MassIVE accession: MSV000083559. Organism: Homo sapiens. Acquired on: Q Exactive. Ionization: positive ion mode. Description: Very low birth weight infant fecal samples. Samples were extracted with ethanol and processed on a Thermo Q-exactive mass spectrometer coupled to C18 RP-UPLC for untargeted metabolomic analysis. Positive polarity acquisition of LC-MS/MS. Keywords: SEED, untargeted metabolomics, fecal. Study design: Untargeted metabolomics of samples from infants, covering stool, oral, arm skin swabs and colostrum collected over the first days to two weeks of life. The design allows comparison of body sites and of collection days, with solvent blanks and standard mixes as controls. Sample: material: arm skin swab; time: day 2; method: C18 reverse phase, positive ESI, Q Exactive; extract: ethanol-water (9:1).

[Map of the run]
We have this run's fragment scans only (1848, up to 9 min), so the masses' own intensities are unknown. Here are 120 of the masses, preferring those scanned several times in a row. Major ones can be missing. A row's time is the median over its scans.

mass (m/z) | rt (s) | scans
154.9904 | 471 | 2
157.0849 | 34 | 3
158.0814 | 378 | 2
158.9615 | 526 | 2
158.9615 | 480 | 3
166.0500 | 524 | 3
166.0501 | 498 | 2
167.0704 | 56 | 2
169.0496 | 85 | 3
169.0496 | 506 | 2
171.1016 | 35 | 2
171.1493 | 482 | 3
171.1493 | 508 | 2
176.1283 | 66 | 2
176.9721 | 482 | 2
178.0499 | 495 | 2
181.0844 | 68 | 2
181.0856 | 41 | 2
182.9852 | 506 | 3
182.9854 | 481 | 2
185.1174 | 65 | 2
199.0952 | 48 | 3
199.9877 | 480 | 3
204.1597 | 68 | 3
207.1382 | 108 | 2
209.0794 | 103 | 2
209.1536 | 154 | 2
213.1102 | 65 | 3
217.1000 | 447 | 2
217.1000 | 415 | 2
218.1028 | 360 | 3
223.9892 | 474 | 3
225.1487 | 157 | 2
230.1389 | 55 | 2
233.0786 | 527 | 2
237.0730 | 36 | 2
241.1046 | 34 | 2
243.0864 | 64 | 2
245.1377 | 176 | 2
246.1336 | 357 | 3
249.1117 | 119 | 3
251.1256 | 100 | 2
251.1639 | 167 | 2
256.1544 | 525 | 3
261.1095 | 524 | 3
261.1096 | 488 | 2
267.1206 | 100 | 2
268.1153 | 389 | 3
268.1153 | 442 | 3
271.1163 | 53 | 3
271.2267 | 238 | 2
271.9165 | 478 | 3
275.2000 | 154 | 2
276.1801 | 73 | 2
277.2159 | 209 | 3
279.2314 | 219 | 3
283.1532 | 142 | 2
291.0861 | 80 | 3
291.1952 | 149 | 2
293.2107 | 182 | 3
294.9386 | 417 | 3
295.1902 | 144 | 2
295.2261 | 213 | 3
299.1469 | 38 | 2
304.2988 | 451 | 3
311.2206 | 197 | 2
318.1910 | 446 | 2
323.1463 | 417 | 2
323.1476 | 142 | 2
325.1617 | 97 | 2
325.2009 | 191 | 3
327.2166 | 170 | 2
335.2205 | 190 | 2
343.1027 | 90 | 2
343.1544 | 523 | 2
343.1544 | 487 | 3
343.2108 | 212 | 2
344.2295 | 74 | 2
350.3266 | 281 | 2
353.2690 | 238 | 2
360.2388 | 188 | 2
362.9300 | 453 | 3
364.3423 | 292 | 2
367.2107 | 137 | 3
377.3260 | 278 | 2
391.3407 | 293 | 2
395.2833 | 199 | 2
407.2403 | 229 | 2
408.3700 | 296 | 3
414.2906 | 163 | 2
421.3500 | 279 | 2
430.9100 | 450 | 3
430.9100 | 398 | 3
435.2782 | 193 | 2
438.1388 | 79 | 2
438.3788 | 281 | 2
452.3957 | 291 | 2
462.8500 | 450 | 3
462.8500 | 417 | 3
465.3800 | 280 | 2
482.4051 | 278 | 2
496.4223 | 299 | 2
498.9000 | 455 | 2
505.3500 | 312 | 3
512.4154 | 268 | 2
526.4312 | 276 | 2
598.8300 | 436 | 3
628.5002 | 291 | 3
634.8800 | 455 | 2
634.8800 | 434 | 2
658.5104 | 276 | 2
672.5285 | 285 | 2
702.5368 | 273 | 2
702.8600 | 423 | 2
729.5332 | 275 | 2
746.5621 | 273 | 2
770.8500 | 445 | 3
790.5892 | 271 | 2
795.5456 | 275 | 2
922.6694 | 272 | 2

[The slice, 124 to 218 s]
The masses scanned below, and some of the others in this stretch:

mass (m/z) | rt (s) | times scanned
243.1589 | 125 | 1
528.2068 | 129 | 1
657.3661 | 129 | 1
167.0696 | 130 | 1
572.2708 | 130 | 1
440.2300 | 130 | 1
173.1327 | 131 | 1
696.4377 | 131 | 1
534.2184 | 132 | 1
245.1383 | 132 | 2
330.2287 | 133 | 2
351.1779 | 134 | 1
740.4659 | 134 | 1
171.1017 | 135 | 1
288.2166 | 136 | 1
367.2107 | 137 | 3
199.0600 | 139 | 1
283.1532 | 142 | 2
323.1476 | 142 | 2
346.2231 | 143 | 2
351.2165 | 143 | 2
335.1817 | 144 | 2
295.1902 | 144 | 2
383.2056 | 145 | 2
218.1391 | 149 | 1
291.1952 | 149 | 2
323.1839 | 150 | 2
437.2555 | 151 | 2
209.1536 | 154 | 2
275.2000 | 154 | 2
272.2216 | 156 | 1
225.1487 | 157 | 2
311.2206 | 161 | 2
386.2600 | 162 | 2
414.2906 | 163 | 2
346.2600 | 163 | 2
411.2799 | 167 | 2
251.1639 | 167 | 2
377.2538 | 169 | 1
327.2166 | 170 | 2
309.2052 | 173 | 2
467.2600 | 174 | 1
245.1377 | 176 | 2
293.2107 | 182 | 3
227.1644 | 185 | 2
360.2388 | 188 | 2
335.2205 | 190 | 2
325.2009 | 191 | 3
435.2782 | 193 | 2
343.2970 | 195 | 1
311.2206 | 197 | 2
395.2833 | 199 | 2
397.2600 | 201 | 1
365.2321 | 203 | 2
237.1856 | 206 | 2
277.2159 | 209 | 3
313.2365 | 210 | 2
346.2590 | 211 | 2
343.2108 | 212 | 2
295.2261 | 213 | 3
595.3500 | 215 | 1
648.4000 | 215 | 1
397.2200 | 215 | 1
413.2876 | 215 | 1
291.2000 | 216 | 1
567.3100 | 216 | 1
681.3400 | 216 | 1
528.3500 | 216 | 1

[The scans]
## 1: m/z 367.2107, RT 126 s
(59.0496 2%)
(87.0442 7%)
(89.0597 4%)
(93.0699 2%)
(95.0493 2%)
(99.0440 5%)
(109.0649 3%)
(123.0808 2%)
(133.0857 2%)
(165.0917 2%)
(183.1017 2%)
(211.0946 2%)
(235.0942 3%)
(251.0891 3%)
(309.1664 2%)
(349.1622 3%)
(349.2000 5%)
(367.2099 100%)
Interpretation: C20H31O6+; most likely C20H30O6 as [M+H]+. No structure assigned. This scan alone may not settle the call. (p = 0.75).
Annotated peaks:
  m/z 59.0496 C3H7O+
  m/z 87.0442 C4H7O2+
  m/z 89.0597 C4H9O2+
  m/z 93.0699 C7H9+
  m/z 95.0493 C6H7O+
  m/z 99.0440 C5H7O2+
  m/z 109.0649 C7H9O+
  m/z 133.0857 C6H13O3+
  m/z 165.0917 C10H13O2+
  m/z 183.1017 C10H15O3+
  m/z 349.2000 C20H29O5+ loss of H2O
  m/z 367.2099 C20H31O6+ precursor

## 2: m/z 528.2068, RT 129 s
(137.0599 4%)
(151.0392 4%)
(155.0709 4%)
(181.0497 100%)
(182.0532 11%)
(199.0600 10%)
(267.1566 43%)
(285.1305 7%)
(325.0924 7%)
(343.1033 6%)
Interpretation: Best ion formula, uncertain: C24H34NO12+. This ion alone may not settle the call. (p = 0.76).
Annotated peaks:
  m/z 137.0599 C8H9O2+
  m/z 151.0392 C8H7O3+
  m/z 155.0709 C8H11O3+
  m/z 181.0497 C9H9O4+
  m/z 199.0600 C9H11O5+
  m/z 325.0924 C15H17O8+
  m/z 343.1033 C15H19O9+

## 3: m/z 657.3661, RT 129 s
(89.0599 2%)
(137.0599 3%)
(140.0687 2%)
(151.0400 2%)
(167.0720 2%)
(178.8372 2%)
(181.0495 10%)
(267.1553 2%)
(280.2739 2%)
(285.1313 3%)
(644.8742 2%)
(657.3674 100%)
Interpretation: Likely HO-PEG14-OH, OCCOCCOCCOCCOCCOCCOCCOCCOCCOCCOCCOCCOCCOCCO (C28H58O15, [M+Na]+). This scan alone may not settle the call. (p = 0.72).
Annotated peaks:
  m/z 89.0599 C4H9O2+ from *CCOCCO
  m/z 137.0599 C8H9O2+
  m/z 151.0400 C8H7O3+
  m/z 181.0495 C9H9O4+
  m/z 657.3674 C28H58NaO15+ precursor
Possible structures for C28H58O15 [M+Na]+ (probability):
  0.72 HO-PEG14-OH, OCCOCCOCCOCCOCCOCCOCCOCCOCCOCCOCCOCCOCCOCCO
  0.28 none of these

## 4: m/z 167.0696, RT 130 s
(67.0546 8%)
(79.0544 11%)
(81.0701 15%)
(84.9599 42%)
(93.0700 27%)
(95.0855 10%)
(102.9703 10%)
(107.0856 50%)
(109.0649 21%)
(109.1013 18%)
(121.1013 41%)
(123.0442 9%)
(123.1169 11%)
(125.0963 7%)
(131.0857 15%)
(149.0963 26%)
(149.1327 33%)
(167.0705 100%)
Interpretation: Losses from the precursor: C2H2O3 to 93.0700, C3H2O3 to 81.0701. Low-mass fragments fit 107.0856 C8H11+, 95.0855 C7H11+, 93.0700 C7H9+, 81.0701 C6H9+, 79.0544 C6H7+, 67.0546 C5H7+.

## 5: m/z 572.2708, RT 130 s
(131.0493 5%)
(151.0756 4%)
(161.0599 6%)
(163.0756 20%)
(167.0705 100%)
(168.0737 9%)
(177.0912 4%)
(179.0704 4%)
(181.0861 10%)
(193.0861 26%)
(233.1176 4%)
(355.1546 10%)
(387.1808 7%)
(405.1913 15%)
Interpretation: Tentatively Ssioriside, COc1cc(CC(CO)C(COC2OCC(O)C(O)C2O)Cc2cc(OC)c(O)c(OC)c2)cc(OC)c1O or a related isomer (C27H38O12, [M+NH4]+). (p = 0.69). Likely class: Lignan glycosides.
Annotated peaks:
  m/z 131.0493 C9H7O+
  m/z 151.0756 C9H11O2+
  m/z 161.0599 C10H9O2+
  m/z 163.0756 C10H11O2+
  m/z 167.0705 C9H11O3+
  m/z 177.0912 C11H13O2+
  m/z 179.0704 C10H11O3+
  m/z 181.0861 C10H13O3+
  m/z 193.0861 C11H13O3+
  m/z 233.1176 C14H17O3+
  m/z 405.1913 C22H29O7+

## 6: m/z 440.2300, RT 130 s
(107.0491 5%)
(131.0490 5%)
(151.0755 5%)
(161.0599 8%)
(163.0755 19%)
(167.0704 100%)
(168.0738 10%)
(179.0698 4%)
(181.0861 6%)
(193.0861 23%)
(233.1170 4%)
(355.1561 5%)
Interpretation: Tentatively 5,5'-Dimethoxysecoisolariciresinol, COc1cc(CC(CO)C(CO)Cc2cc(OC)c(O)c(OC)c2)cc(OC)c1O (C22H30O8, [M+NH4]+). (p = 0.53). Likely class: Dibenzylbutane lignans.
Annotated peaks:
  m/z 107.0491 C7H7O+
  m/z 131.0490 C9H7O+
  m/z 151.0755 C9H11O2+
  m/z 161.0599 C10H9O2+
  m/z 163.0755 C10H11O2+
  m/z 167.0704 C9H11O3+
  m/z 179.0698 C10H11O3+
  m/z 181.0861 C10H13O3+
  m/z 193.0861 C11H13O3+
  m/z 233.1170 C14H17O3+
  m/z 355.1561 C21H23O5+
Possible structures for C22H30O8 [M+NH4]+ (probability):
  0.53 5,5'-Dimethoxysecoisolariciresinol, COc1cc(CC(CO)C(CO)Cc2cc(OC)c(O)c(OC)c2)cc(OC)c1O
  0.47 none of these

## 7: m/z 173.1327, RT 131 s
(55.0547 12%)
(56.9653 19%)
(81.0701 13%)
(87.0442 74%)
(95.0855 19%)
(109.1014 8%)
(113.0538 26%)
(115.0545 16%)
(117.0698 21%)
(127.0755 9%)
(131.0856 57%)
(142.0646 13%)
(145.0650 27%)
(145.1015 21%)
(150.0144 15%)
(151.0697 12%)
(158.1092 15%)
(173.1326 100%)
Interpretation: The ion is C13H17+.

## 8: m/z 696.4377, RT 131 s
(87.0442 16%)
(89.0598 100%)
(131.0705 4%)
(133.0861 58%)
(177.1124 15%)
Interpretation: Likely HO-PEG15-OH, OCCOCCOCCOCCOCCOCCOCCOCCOCCOCCOCCOCCOCCOCCOCCO (C30H62O16, [M+NH4]+). (p = 0.89). Likely class: Organooxygen compounds.
Annotated peaks:
  m/z 87.0442 C4H7O2+
  m/z 89.0598 C4H9O2+ from *CCOCCO
  m/z 131.0705 C6H11O3+
  m/z 133.0861 C6H13O3+ from *CCOCCOCCO
  m/z 177.1124 C8H17O4+ from *CCOCCOCCOCCO
Possible structures for C30H62O16 [M+NH4]+ (probability):
  0.89 HO-PEG15-OH, OCCOCCOCCOCCOCCOCCOCCOCCOCCOCCOCCOCCOCCOCCOCCO
  0.11 none of these

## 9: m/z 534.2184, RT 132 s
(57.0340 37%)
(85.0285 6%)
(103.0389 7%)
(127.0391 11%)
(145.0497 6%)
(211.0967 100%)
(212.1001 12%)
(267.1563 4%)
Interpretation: C23H36NO13+; most likely C23H32O13 as [M+NH4]+. No structure assigned. (p = 0.89).
Annotated peaks:
  m/z 57.0340 C3H5O+
  m/z 85.0285 C4H5O2+
  m/z 103.0389 C4H7O3+
  m/z 127.0391 C6H7O3+
  m/z 145.0497 C6H9O4+
  m/z 211.0967 C11H15O4+

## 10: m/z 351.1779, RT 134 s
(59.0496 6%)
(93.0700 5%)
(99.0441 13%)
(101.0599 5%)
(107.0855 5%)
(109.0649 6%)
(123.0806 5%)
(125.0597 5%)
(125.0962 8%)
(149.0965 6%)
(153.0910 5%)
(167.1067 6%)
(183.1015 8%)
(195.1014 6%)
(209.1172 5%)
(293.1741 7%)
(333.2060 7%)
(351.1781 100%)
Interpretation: C17H28NaO6+; most likely C17H28O6 as [M+Na]+. No structure assigned. (p = 0.90).
Annotated peaks:
  m/z 59.0496 C3H7O+
  m/z 93.0700 C7H9+
  m/z 99.0441 C5H7O2+
  m/z 101.0599 C5H9O2+
  m/z 107.0855 C8H11+
  m/z 109.0649 C7H9O+
  m/z 125.0597 C7H9O2+
  m/z 125.0962 C8H13O+
  m/z 149.0965 C10H13O+
  m/z 153.0910 C9H13O2+
  m/z 167.1067 C10H15O2+
  m/z 183.1015 C10H15O3+
  m/z 195.1014 C11H15O3+
  m/z 209.1172 C12H17O3+
  m/z 351.1781 C17H28NaO6+ precursor

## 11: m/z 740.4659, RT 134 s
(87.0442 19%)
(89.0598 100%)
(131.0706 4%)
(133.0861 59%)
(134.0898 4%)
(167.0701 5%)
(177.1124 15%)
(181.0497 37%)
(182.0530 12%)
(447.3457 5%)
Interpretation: Likely HO-PEG16-OH, OCCOCCOCCOCCOCCOCCOCCOCCOCCOCCOCCOCCOCCOCCOCCOCCO (C32H66O17, [M+NH4]+). (p = 0.81). Likely class: Organooxygen compounds.
Annotated peaks:
  m/z 87.0442 C4H7O2+
  m/z 89.0598 C4H9O2+ from *CCOCCO
  m/z 131.0706 C6H11O3+
  m/z 133.0861 C6H13O3+ from *CCOCCOCCO
  m/z 167.0701 C9H11O3+
  m/z 177.1124 C8H17O4+ from *CCOCCOCCOCCO
  m/z 181.0497 C9H9O4+
Possible structures for C32H66O17 [M+NH4]+ (probability):
  0.81 HO-PEG16-OH, OCCOCCOCCOCCOCCOCCOCCOCCOCCOCCOCCOCCOCCOCCOCCOCCO
  0.19 none of these

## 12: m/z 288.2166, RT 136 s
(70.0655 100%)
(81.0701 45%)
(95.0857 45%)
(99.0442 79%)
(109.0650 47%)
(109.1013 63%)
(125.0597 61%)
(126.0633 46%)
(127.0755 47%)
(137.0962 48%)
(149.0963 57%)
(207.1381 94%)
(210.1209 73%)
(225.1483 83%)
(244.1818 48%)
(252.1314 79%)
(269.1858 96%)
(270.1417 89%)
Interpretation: Best ion formula, uncertain: C15H30NO4+. (p = 0.84).
Annotated peaks:
  m/z 70.0655 C4H8N+
  m/z 81.0701 C6H9+
  m/z 95.0857 C7H11+
  m/z 99.0442 C5H7O2+
  m/z 109.0650 C7H9O+
  m/z 109.1013 C8H13+
  m/z 125.0597 C7H9O2+
  m/z 127.0755 C7H11O2+
  m/z 137.0962 C9H13O+
  m/z 149.0963 C10H13O+
  m/z 207.1381 C13H19O2+
  m/z 225.1483 C13H21O3+

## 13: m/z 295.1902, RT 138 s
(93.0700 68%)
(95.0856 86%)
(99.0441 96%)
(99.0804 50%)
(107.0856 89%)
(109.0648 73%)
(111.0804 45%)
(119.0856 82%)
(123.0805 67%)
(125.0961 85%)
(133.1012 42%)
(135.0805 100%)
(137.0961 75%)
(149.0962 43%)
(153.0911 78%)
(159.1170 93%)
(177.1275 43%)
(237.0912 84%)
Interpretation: The ion is C17H27O4+. (p = 1.00).
Annotated peaks:
  m/z 93.0700 C7H9+
  m/z 95.0856 C7H11+
  m/z 99.0441 C5H7O2+
  m/z 99.0804 C6H11O+
  m/z 107.0856 C8H11+
  m/z 109.0648 C7H9O+
  m/z 111.0804 C7H11O+
  m/z 119.0856 C9H11+
  m/z 125.0961 C8H13O+
  m/z 133.1012 C10H13+
  m/z 135.0805 C9H11O+
  m/z 137.0961 C9H13O+
  m/z 149.0962 C10H13O+
  m/z 153.0911 C9H13O2+
  m/z 159.1170 C12H15+
  m/z 177.1275 C12H17O+

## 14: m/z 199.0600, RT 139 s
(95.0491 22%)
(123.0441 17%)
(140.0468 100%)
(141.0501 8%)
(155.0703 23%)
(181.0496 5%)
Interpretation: Putatively Syringic acid (C9H10O5, [M+H]+): COc1cc(C(=O)O)cc(OC)c1O. Belongs to Benzenoids > Benzene and substituted derivatives.
Annotated peaks:
  m/z 95.0491 C6H7O+
  m/z 123.0441 C7H7O2+ loss of C2H4O3
  m/z 140.0468 C7H8O3+•
  m/z 155.0703 C8H11O3+ loss of CO2
  m/z 181.0496 C9H9O4+ loss of H2O

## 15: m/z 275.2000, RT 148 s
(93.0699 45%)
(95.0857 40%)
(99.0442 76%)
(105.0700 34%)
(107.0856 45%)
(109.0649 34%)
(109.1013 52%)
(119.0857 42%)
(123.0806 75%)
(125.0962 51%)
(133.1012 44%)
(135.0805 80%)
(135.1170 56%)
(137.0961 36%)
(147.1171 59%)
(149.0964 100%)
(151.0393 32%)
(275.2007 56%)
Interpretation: The ion is C18H27O2+. (p = 1.00).
Annotated peaks:
  m/z 93.0699 C7H9+
  m/z 95.0857 C7H11+
  m/z 99.0442 C5H7O2+
  m/z 105.0700 C8H9+
  m/z 107.0856 C8H11+
  m/z 109.0649 C7H9O+
  m/z 109.1013 C8H13+
  m/z 119.0857 C9H11+
  m/z 125.0962 C8H13O+
  m/z 133.1012 C10H13+
  m/z 135.0805 C9H11O+
  m/z 135.1170 C10H15+
  m/z 137.0961 C9H13O+
  m/z 147.1171 C11H15+
  m/z 149.0964 C10H13O+
  m/z 275.2007 C18H27O2+ precursor

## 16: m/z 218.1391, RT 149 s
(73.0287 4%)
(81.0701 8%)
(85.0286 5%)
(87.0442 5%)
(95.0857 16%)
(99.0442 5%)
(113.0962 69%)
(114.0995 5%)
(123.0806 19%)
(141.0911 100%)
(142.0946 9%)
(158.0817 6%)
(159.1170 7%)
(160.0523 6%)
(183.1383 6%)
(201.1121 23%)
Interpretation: C10H20NO4+; most likely C10H16O4 as [M+NH4]+. No structure assigned. (p = 0.97).
Annotated peaks:
  m/z 73.0287 C3H5O2+
  m/z 81.0701 C6H9+
  m/z 85.0286 C4H5O2+
  m/z 87.0442 C4H7O2+
  m/z 95.0857 C7H11+
  m/z 99.0442 C5H7O2+
  m/z 113.0962 C7H13O+
  m/z 141.0911 C8H13O2+ loss of C2H7NO2
  m/z 158.0817 C7H12NO3+ loss of C3H8O
  m/z 201.1121 C10H17O4+ loss of NH3

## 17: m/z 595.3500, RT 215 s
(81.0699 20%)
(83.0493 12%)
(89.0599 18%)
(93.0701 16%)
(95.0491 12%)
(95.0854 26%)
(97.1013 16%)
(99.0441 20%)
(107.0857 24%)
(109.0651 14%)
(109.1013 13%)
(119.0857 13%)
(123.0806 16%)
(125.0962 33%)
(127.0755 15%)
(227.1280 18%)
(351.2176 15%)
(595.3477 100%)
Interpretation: Best ion formula, uncertain: C32H51O10+. This scan alone may not settle the call. (p = 0.67).
Annotated peaks:
  m/z 81.0699 C6H9+
  m/z 83.0493 C5H7O+
  m/z 89.0599 C4H9O2+
  m/z 93.0701 C7H9+
  m/z 95.0491 C6H7O+
  m/z 95.0854 C7H11+
  m/z 97.1013 C7H13+
  m/z 99.0441 C5H7O2+
  m/z 107.0857 C8H11+
  m/z 109.0651 C7H9O+
  m/z 109.1013 C8H13+
  m/z 119.0857 C9H11+
  m/z 125.0962 C8H13O+
  m/z 127.0755 C7H11O2+
  m/z 227.1280 C12H19O4+
  m/z 351.2176 C20H31O5+
  m/z 595.3477 C32H51O10+ precursor

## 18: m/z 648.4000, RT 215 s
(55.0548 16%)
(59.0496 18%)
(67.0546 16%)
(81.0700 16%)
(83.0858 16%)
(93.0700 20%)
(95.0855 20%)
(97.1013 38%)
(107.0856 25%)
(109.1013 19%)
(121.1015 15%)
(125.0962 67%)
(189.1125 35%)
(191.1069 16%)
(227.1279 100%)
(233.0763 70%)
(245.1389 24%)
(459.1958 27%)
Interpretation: C32H58NO12+; most likely C32H54O12 as [M+NH4]+. No structure assigned. This scan alone may not settle the call. (p = 0.70).
Annotated peaks:
  m/z 55.0548 C4H7+
  m/z 59.0496 C3H7O+
  m/z 67.0546 C5H7+
  m/z 81.0700 C6H9+
  m/z 83.0858 C6H11+
  m/z 93.0700 C7H9+
  m/z 95.0855 C7H11+
  m/z 97.1013 C7H13+
  m/z 107.0856 C8H11+
  m/z 109.1013 C8H13+
  m/z 121.1015 C9H13+
  m/z 125.0962 C8H13O+
  m/z 189.1125 C9H17O4+
  m/z 191.1069 C12H15O2+
  m/z 227.1279 C12H19O4+
  m/z 245.1389 C12H21O5+

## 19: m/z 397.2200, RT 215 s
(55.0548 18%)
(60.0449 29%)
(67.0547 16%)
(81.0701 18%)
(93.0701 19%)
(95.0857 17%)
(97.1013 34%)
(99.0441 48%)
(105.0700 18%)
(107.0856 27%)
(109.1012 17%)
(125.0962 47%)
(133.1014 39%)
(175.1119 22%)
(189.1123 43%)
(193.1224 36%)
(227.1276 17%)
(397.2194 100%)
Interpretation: Best ion formula, uncertain: C19H34NaO7+. This ion alone may not settle the call. (p = 0.69).
Annotated peaks:
  m/z 55.0548 C4H7+
  m/z 67.0547 C5H7+
  m/z 81.0701 C6H9+
  m/z 93.0701 C7H9+
  m/z 95.0857 C7H11+
  m/z 97.1013 C7H13+
  m/z 99.0441 C5H7O2+
  m/z 105.0700 C8H9+
  m/z 107.0856 C8H11+
  m/z 109.1012 C8H13+
  m/z 125.0962 C8H13O+
  m/z 133.1014 C10H13+
  m/z 175.1119 C12H15O+
  m/z 189.1123 C9H17O4+
  m/z 193.1224 C12H17O2+
  m/z 227.1276 C12H19O4+
  m/z 397.2194 C19H34NaO7+ precursor

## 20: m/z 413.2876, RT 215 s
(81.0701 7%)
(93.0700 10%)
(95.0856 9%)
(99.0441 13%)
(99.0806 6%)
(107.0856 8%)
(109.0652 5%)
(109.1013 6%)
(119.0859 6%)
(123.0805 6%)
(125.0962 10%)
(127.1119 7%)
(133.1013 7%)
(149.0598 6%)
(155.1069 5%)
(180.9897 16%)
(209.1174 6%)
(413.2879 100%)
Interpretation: Best ion formula, uncertain: C23H41O6+. This scan alone may not settle the call. (p = 0.64).
Annotated peaks:
  m/z 81.0701 C6H9+
  m/z 93.0700 C7H9+
  m/z 95.0856 C7H11+
  m/z 99.0441 C5H7O2+
  m/z 99.0806 C6H11O+
  m/z 107.0856 C8H11+
  m/z 109.0652 C7H9O+
  m/z 109.1013 C8H13+
  m/z 119.0859 C9H11+
  m/z 125.0962 C8H13O+
  m/z 127.1119 C8H15O+
  m/z 133.1013 C10H13+
  m/z 149.0598 C9H9O2+
  m/z 155.1069 C9H15O2+
  m/z 209.1174 C12H17O3+
  m/z 413.2879 C23H41O6+ precursor

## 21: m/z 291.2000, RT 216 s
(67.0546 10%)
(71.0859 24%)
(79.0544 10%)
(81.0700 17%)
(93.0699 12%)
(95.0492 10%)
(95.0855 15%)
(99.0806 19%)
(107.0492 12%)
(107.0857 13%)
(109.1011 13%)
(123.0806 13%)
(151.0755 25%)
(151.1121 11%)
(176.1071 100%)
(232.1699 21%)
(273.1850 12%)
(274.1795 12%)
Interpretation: Low-mass fragments fit 81.0700 C6H9+, 79.0544 C6H7+, 71.0859 C5H11+, 67.0546 C5H7+.

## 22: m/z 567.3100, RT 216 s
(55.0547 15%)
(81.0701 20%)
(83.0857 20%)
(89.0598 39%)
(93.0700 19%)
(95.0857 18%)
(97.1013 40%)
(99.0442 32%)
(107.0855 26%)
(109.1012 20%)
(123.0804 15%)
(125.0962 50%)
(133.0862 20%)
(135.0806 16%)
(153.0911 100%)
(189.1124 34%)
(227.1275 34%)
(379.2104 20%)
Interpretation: Low-mass fragments fit 109.1012 C8H13+, 107.0855 C8H11+, 97.1013 C7H13+, 95.0857 C7H11+, 93.0700 C7H9+, 89.0598 C4H9O2+, 83.0857 C6H11+, 81.0701 C6H9+, 55.0547 C4H7+.

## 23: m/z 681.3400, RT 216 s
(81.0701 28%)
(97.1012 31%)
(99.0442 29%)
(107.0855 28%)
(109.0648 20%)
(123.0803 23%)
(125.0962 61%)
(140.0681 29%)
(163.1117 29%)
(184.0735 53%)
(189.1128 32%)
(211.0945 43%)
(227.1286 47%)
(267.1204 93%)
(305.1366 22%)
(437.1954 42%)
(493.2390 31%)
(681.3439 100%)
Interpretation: Low-mass fragments fit 107.0855 C8H11+, 97.1012 C7H13+, 81.0701 C6H9+.

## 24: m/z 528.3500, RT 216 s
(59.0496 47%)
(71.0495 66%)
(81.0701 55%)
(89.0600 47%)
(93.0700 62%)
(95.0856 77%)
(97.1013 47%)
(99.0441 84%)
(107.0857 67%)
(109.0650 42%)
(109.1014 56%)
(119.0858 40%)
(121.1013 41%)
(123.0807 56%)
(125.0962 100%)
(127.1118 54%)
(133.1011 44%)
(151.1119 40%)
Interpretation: C28H50NO8+; most likely C28H46O8 as [M+NH4]+. No structure assigned. (p = 0.81).
Annotated peaks:
  m/z 59.0496 C3H7O+
  m/z 71.0495 C4H7O+
  m/z 81.0701 C6H9+
  m/z 93.0700 C7H9+
  m/z 95.0856 C7H11+
  m/z 97.1013 C7H13+
  m/z 99.0441 C5H7O2+
  m/z 107.0857 C8H11+
  m/z 109.0650 C7H9O+
  m/z 109.1014 C8H13+
  m/z 119.0858 C9H11+
  m/z 121.1013 C9H13+
  m/z 125.0962 C8H13O+
  m/z 127.1118 C8H15O+
  m/z 133.1011 C10H13+
  m/z 151.1119 C10H15O+

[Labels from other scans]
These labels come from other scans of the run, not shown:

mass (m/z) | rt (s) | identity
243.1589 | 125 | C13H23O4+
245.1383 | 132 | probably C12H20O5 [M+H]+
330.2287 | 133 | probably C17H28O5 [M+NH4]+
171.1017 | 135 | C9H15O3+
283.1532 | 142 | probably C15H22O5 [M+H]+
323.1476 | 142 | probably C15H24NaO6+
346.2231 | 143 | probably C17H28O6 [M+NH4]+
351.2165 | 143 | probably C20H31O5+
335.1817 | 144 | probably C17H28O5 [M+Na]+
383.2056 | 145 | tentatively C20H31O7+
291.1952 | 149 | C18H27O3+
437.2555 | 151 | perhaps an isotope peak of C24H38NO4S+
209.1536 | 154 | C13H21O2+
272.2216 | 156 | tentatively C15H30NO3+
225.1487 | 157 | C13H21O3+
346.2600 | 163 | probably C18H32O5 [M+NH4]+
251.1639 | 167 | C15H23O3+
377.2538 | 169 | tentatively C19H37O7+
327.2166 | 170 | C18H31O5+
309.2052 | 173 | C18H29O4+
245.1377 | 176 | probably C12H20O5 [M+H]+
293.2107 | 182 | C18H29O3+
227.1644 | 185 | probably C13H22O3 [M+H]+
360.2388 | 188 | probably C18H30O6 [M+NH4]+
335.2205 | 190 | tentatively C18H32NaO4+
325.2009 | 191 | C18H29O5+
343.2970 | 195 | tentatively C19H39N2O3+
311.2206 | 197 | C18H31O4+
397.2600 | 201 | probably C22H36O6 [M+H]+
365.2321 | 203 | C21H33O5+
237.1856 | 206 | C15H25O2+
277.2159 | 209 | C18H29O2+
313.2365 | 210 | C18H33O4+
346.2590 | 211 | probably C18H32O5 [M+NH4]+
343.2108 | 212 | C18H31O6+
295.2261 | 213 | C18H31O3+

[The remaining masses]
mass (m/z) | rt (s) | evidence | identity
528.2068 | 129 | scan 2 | tentatively C24H34NO12+
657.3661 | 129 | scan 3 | likely HO-PEG14-OH, C28H58O15 [M+Na]+, usually a lab contaminant
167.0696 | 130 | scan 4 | unknown
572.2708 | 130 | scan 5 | tentatively Ssioriside or an isomer, C27H38O12 [M+NH4]+
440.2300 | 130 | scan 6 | tentatively 5,5'-Dimethoxysecoisolariciresinol, C22H30O8 [M+NH4]+
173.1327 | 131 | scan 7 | probably C13H17+
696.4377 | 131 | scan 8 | likely HO-PEG15-OH, C30H62O16 [M+NH4]+, usually a lab contaminant
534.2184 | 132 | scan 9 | probably C23H32O13 [M+NH4]+
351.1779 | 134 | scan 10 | probably C17H28O6 [M+Na]+
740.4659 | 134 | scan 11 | likely HO-PEG16-OH, C32H66O17 [M+NH4]+, usually a lab contaminant
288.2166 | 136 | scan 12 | tentatively C15H30NO4+
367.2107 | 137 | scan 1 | probably C20H30O6 [M+H]+
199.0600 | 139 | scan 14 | putatively Syringic acid, C9H10O5 [M+H]+
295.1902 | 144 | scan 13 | C17H27O4+
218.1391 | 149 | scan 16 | probably C10H16O4 [M+NH4]+
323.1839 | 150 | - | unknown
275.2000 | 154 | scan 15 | C18H27O2+
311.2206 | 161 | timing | probably [M+H-H2O]+ of the molecule that gives 346.2600 (C18H32O5)
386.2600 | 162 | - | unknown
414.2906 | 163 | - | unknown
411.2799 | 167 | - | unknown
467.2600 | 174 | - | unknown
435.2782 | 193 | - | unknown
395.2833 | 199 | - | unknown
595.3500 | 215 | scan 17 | tentatively C32H51O10+
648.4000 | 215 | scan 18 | probably C32H54O12 [M+NH4]+
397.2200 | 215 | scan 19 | tentatively C19H34NaO7+
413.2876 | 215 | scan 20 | tentatively C23H41O6+
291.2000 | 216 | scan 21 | unknown
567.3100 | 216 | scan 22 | unknown
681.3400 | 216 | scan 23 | unknown
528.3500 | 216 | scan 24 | probably C28H46O8 [M+NH4]+

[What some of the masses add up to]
- At 163 s, 2 masses probably come from one molecule, C18H32O5: 346.2600 [M+NH4]+ and 311.2206 [M+H-H2O]+.